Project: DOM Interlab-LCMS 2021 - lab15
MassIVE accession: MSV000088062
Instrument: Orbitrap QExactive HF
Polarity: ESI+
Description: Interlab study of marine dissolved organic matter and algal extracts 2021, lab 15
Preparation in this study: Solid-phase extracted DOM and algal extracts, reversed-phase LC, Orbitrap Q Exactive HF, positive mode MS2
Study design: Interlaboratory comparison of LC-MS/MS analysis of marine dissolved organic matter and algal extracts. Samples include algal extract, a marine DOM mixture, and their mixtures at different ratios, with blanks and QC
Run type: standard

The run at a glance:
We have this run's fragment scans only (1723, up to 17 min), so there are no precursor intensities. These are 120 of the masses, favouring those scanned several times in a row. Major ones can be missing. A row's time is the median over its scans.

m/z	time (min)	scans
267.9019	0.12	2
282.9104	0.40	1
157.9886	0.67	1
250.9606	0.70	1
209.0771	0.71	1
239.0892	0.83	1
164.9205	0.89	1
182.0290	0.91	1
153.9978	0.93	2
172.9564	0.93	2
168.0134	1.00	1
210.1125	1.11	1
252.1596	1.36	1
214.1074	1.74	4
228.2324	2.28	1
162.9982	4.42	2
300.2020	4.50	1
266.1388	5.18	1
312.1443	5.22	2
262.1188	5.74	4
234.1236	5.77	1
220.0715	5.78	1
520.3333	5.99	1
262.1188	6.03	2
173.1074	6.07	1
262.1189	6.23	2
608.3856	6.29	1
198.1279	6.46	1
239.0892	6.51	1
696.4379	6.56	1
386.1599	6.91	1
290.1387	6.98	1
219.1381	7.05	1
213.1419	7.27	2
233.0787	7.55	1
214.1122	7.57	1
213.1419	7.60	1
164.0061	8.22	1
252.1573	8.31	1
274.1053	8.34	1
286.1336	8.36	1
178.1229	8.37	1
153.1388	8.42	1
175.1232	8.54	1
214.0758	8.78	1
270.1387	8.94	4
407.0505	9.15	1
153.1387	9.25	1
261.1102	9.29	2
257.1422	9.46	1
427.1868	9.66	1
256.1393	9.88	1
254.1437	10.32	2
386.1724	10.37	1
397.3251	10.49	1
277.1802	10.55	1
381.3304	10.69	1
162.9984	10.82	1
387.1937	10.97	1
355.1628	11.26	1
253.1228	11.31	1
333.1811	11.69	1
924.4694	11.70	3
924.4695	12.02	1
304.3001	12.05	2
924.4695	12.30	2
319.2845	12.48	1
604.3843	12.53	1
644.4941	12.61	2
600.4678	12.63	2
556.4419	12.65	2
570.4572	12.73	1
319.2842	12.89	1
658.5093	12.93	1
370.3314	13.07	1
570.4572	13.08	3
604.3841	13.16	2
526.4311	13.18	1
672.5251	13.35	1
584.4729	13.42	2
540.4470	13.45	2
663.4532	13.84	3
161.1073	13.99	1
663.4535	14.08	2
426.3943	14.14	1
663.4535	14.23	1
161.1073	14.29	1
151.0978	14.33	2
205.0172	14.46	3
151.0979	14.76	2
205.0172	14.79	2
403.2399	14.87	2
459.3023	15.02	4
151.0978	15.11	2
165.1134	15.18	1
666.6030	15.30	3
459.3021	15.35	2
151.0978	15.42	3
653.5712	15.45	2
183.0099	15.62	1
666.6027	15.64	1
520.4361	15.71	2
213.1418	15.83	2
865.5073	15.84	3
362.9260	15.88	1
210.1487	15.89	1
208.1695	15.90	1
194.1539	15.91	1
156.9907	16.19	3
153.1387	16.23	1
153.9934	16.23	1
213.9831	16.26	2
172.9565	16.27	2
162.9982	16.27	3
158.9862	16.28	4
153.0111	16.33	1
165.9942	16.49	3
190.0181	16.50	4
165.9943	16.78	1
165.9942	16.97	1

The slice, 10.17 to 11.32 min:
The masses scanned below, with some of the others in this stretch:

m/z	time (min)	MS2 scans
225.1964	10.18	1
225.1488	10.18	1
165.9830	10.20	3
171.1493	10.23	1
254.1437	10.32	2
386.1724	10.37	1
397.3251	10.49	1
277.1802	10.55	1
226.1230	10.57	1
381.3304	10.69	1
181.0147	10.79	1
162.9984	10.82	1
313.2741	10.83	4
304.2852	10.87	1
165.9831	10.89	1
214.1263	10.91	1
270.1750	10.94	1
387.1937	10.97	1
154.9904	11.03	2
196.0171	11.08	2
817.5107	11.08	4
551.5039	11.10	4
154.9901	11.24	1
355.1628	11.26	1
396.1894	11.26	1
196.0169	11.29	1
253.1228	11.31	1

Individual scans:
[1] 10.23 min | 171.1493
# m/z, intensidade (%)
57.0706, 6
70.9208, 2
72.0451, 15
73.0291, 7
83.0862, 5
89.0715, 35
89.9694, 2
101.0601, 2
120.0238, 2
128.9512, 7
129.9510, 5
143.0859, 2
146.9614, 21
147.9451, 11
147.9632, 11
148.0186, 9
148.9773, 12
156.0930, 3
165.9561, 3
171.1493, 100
Tentatively 3-Cyclohexyl-1,1-dimethylurea, CN(C)C(=O)NC1CCCCC1 (C9H18N2O, [M+H]+).

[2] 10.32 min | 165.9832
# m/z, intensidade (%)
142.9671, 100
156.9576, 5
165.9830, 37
Reads as inorganic or metal-containing ion. Confidence 0.80.

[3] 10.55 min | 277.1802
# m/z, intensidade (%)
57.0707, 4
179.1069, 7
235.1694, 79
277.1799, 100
Tentatively (2,6-ditert-butyl-4-formylphenyl) acetate, CC(=O)Oc1c(C(C)(C)C)cc(C=O)cc1C(C)(C)C or a related isomer (C17H24O3, [M+H]+). Confidence 0.50.
Candidates for C17H24O3 [M+H]+, with the chance of each:
  (2,6-ditert-butyl-4-formylphenyl) acetate, CC(=O)Oc1c(C(C)(C)C)cc(C=O)cc1C(C)(C)C 21%
  (2,4-ditert-butyl-6-formylphenyl) acetate, CC(=O)Oc1c(C=O)cc(C(C)(C)C)cc1C(C)(C)C 5%
  (3,6-ditert-butyl-2-formylphenyl) acetate, CC(=O)Oc1c(C(C)(C)C)ccc(C(C)(C)C)c1C=O 3%
  CC(=O)OC=C1C=C(C(C)(C)C)C(=O)C(C(C)(C)C)=C1 3%
  not listed 68%
Annotated peaks:
  57.0707 C4H9+
  179.1069 C11H15O2+
  235.1694 C15H23O2+
  277.1799 C17H25O3+ precursor

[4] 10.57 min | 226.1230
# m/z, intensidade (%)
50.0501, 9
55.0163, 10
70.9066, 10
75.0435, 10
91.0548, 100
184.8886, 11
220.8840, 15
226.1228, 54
Ion formula probably C15H16NO+. Confidence 0.65.
Annotated peaks:
  91.0548 C7H7+
  226.1228 C15H16NO+ precursor

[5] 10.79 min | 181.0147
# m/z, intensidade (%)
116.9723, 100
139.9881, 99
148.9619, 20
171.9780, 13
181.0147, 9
Reads as inorganic or metal-containing ion. Confidence 0.80.

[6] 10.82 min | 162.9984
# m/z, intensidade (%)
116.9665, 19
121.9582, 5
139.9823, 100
Reads as inorganic or metal-containing ion. Confidence 0.80.

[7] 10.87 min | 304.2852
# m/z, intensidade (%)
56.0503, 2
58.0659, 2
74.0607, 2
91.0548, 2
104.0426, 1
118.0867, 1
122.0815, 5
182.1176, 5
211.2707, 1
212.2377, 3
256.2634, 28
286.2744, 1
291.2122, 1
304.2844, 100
Ion formula C17H38NO3+; adduct and structure open.

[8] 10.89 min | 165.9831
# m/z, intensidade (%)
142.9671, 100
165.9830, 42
Reads as inorganic or metal-containing ion. Confidence 0.80.

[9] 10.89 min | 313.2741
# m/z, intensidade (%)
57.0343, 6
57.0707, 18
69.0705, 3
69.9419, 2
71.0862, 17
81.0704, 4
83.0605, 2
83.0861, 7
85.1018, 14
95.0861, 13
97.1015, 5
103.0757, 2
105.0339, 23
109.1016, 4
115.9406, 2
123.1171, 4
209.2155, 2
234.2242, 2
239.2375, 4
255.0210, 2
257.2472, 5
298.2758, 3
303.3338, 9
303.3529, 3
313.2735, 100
Ion formula C19H37O3+; adduct and structure open. Confidence 1.00.
Annotated peaks:
  57.0343 C3H5O+
  57.0707 C4H9+
  69.0705 C5H9+
  71.0862 C5H11+
  81.0704 C6H9+
  83.0861 C6H11+
  85.1018 C6H13+
  95.0861 C7H11+
  97.1015 C7H13+
  103.0757 C5H11O2+
  109.1016 C8H13+
  123.1171 C9H15+
  239.2375 C16H31O+
  313.2735 C19H37O3+ precursor

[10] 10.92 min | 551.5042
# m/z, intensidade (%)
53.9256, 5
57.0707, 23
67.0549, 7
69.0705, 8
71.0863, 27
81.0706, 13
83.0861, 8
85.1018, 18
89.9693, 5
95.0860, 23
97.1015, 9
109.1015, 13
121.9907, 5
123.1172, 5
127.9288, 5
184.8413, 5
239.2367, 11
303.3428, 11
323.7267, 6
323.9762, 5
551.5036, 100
Ion formula probably C35H67O4+.
Annotated peaks:
  57.0707 C4H9+
  67.0549 C5H7+
  69.0705 C5H9+
  71.0863 C5H11+
  81.0706 C6H9+
  83.0861 C6H11+
  85.1018 C6H13+
  95.0860 C7H11+
  97.1015 C7H13+
  109.1015 C8H13+
  123.1172 C9H15+
  551.5036 C35H67O4+ precursor

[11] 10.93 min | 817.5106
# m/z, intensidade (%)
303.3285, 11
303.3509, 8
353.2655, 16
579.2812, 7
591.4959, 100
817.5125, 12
Probably SQDG 32:0, C41H78O12S, as [M+Na]+. Another ion of the same compound would help confirm this. Confidence 0.79.
Annotated peaks:
  579.2812 C25H48NaO11S+
  817.5125 C41H78NaO12S+ precursor

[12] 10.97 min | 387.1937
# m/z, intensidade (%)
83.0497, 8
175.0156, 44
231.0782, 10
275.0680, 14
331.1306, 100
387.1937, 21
Ion formula probably C21H27N2O5+. Confidence 0.75.
Annotated peaks:
  83.0497 C5H7O+
  231.0782 C12H11N2O3+
  275.0680 C13H11N2O5+
  331.1306 C17H19N2O5+
  387.1937 C21H27N2O5+ precursor

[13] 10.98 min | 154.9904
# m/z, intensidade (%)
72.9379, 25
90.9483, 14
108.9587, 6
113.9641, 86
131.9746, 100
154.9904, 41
Reads as inorganic or metal-containing ion. Confidence 0.80.

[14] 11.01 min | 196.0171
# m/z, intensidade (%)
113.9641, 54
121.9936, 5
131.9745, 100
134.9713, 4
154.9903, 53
Reads as inorganic or metal-containing ion. Confidence 0.80.

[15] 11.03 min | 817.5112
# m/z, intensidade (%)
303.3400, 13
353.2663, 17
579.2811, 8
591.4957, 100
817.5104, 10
A weak lead: SQDG 32:0, C41H78O12S, [M+Na]+. Confidence 0.68.
Annotated peaks:
  353.2663 C19H38NaO4+
  579.2811 C25H48NaO11S+
  817.5104 C41H78NaO12S+ precursor

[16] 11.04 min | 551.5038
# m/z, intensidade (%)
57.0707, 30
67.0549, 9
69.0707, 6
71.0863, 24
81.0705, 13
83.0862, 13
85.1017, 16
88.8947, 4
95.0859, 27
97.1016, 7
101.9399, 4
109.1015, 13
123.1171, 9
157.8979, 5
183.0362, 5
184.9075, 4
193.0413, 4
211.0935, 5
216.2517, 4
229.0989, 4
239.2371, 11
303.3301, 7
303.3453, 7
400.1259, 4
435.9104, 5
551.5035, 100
Ion formula probably C35H67O4+.
Annotated peaks:
  57.0707 C4H9+
  67.0549 C5H7+
  69.0707 C5H9+
  71.0863 C5H11+
  81.0705 C6H9+
  83.0862 C6H11+
  85.1017 C6H13+
  95.0859 C7H11+
  97.1016 C7H13+
  109.1015 C8H13+
  123.1171 C9H15+
  239.2371 C16H31O+
  551.5035 C35H67O4+ precursor

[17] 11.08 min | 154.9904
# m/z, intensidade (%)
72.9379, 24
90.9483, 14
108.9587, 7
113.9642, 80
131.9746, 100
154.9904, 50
Reads as inorganic or metal-containing ion. Confidence 0.80.

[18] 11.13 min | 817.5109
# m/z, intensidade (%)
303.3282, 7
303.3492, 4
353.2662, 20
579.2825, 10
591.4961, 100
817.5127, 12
A weak lead: SQDG 32:0, C41H78O12S, [M+Na]+. Confidence 0.68.
Annotated peaks:
  579.2825 C25H48NaO11S+
  817.5127 C41H78NaO12S+ precursor

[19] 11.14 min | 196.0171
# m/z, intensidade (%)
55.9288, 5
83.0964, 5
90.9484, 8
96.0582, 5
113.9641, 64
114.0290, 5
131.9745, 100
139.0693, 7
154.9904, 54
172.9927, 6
Reads as inorganic or metal-containing ion. Confidence 0.80.

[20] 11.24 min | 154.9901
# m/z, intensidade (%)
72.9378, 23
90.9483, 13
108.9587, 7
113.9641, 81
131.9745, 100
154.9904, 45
Reads as inorganic or metal-containing ion. Confidence 0.80.

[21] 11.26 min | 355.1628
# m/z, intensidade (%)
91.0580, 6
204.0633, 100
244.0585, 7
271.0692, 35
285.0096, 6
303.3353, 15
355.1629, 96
Likely Isoxaben, CCC(C)(CC)c1cc(NC(=O)c2c(OC)cccc2OC)on1 or a close isomer (C18H24N2O4, [M+Na]+). Another ion of the same compound would help confirm this. Confidence 0.76.
Annotated peaks:
  204.0633 C9H11NNaO3+
  244.0585 C11H11NNaO4+
  271.0692 C12H12N2NaO4+
  355.1629 C18H24N2NaO4+ precursor

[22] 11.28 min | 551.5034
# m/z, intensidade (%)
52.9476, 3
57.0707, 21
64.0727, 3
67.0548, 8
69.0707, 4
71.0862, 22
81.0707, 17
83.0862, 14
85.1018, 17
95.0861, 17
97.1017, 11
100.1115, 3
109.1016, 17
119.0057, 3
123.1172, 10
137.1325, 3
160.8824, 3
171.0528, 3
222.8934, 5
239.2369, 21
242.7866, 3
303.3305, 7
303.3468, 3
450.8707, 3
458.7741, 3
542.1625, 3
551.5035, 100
Ion formula probably C35H67O4+.
Annotated peaks:
  57.0707 C4H9+
  67.0548 C5H7+
  69.0707 C5H9+
  71.0862 C5H11+
  81.0707 C6H9+
  83.0862 C6H11+
  85.1018 C6H13+
  95.0861 C7H11+
  97.1017 C7H13+
  109.1016 C8H13+
  123.1172 C9H15+
  137.1325 C10H17+
  239.2369 C16H31O+
  551.5035 C35H67O4+ precursor

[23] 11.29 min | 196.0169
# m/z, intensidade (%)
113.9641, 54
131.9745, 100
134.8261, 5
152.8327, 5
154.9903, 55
Reads as inorganic or metal-containing ion. Confidence 0.80.

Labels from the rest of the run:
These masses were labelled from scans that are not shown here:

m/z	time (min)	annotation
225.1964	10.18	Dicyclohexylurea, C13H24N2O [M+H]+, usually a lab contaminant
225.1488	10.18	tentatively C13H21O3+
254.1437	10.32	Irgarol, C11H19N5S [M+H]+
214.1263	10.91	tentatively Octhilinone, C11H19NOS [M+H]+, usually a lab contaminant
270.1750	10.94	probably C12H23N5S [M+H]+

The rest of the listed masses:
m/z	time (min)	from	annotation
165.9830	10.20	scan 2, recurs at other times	probably an inorganic or metal-containing ion (perhaps background, or a peak's tail)
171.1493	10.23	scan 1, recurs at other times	tentatively 3-Cyclohexyl-1,1-dimethylurea, C9H18N2O [M+H]+ (perhaps background, or a peak's tail)
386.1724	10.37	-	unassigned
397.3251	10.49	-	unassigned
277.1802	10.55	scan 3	tentatively (2,6-ditert-butyl-4-formylphenyl) acetate or an isomer, C17H24O3 [M+H]+, usually a lab contaminant
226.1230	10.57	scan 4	tentatively C15H16NO+
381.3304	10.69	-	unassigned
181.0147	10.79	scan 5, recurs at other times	probably an inorganic or metal-containing ion (perhaps background, or a peak's tail)
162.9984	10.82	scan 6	probably an inorganic or metal-containing ion
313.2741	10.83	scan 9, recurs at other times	C19H37O3+ (perhaps background, or a peak's tail)
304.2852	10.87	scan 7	probably C17H38NO3+
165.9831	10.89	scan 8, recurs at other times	probably an inorganic or metal-containing ion (perhaps background, or a peak's tail)
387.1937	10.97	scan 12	tentatively C21H27N2O5+
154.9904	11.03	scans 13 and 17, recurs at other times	probably an inorganic or metal-containing ion (perhaps background, or a peak's tail)
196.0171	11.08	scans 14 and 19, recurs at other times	probably an inorganic or metal-containing ion (perhaps background, or a peak's tail)
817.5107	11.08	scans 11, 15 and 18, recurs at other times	likely SQDG 32:0, C41H78O12S [M+Na]+ (perhaps background, or a peak's tail)
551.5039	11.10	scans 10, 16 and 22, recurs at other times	tentatively C35H67O4+ (perhaps background, or a peak's tail)
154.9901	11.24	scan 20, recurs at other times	probably an inorganic or metal-containing ion (perhaps background, or a peak's tail)
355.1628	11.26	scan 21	likely Isoxaben or an isomer, C18H24N2O4 [M+Na]+
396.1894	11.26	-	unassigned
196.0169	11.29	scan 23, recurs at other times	probably an inorganic or metal-containing ion (perhaps background, or a peak's tail)
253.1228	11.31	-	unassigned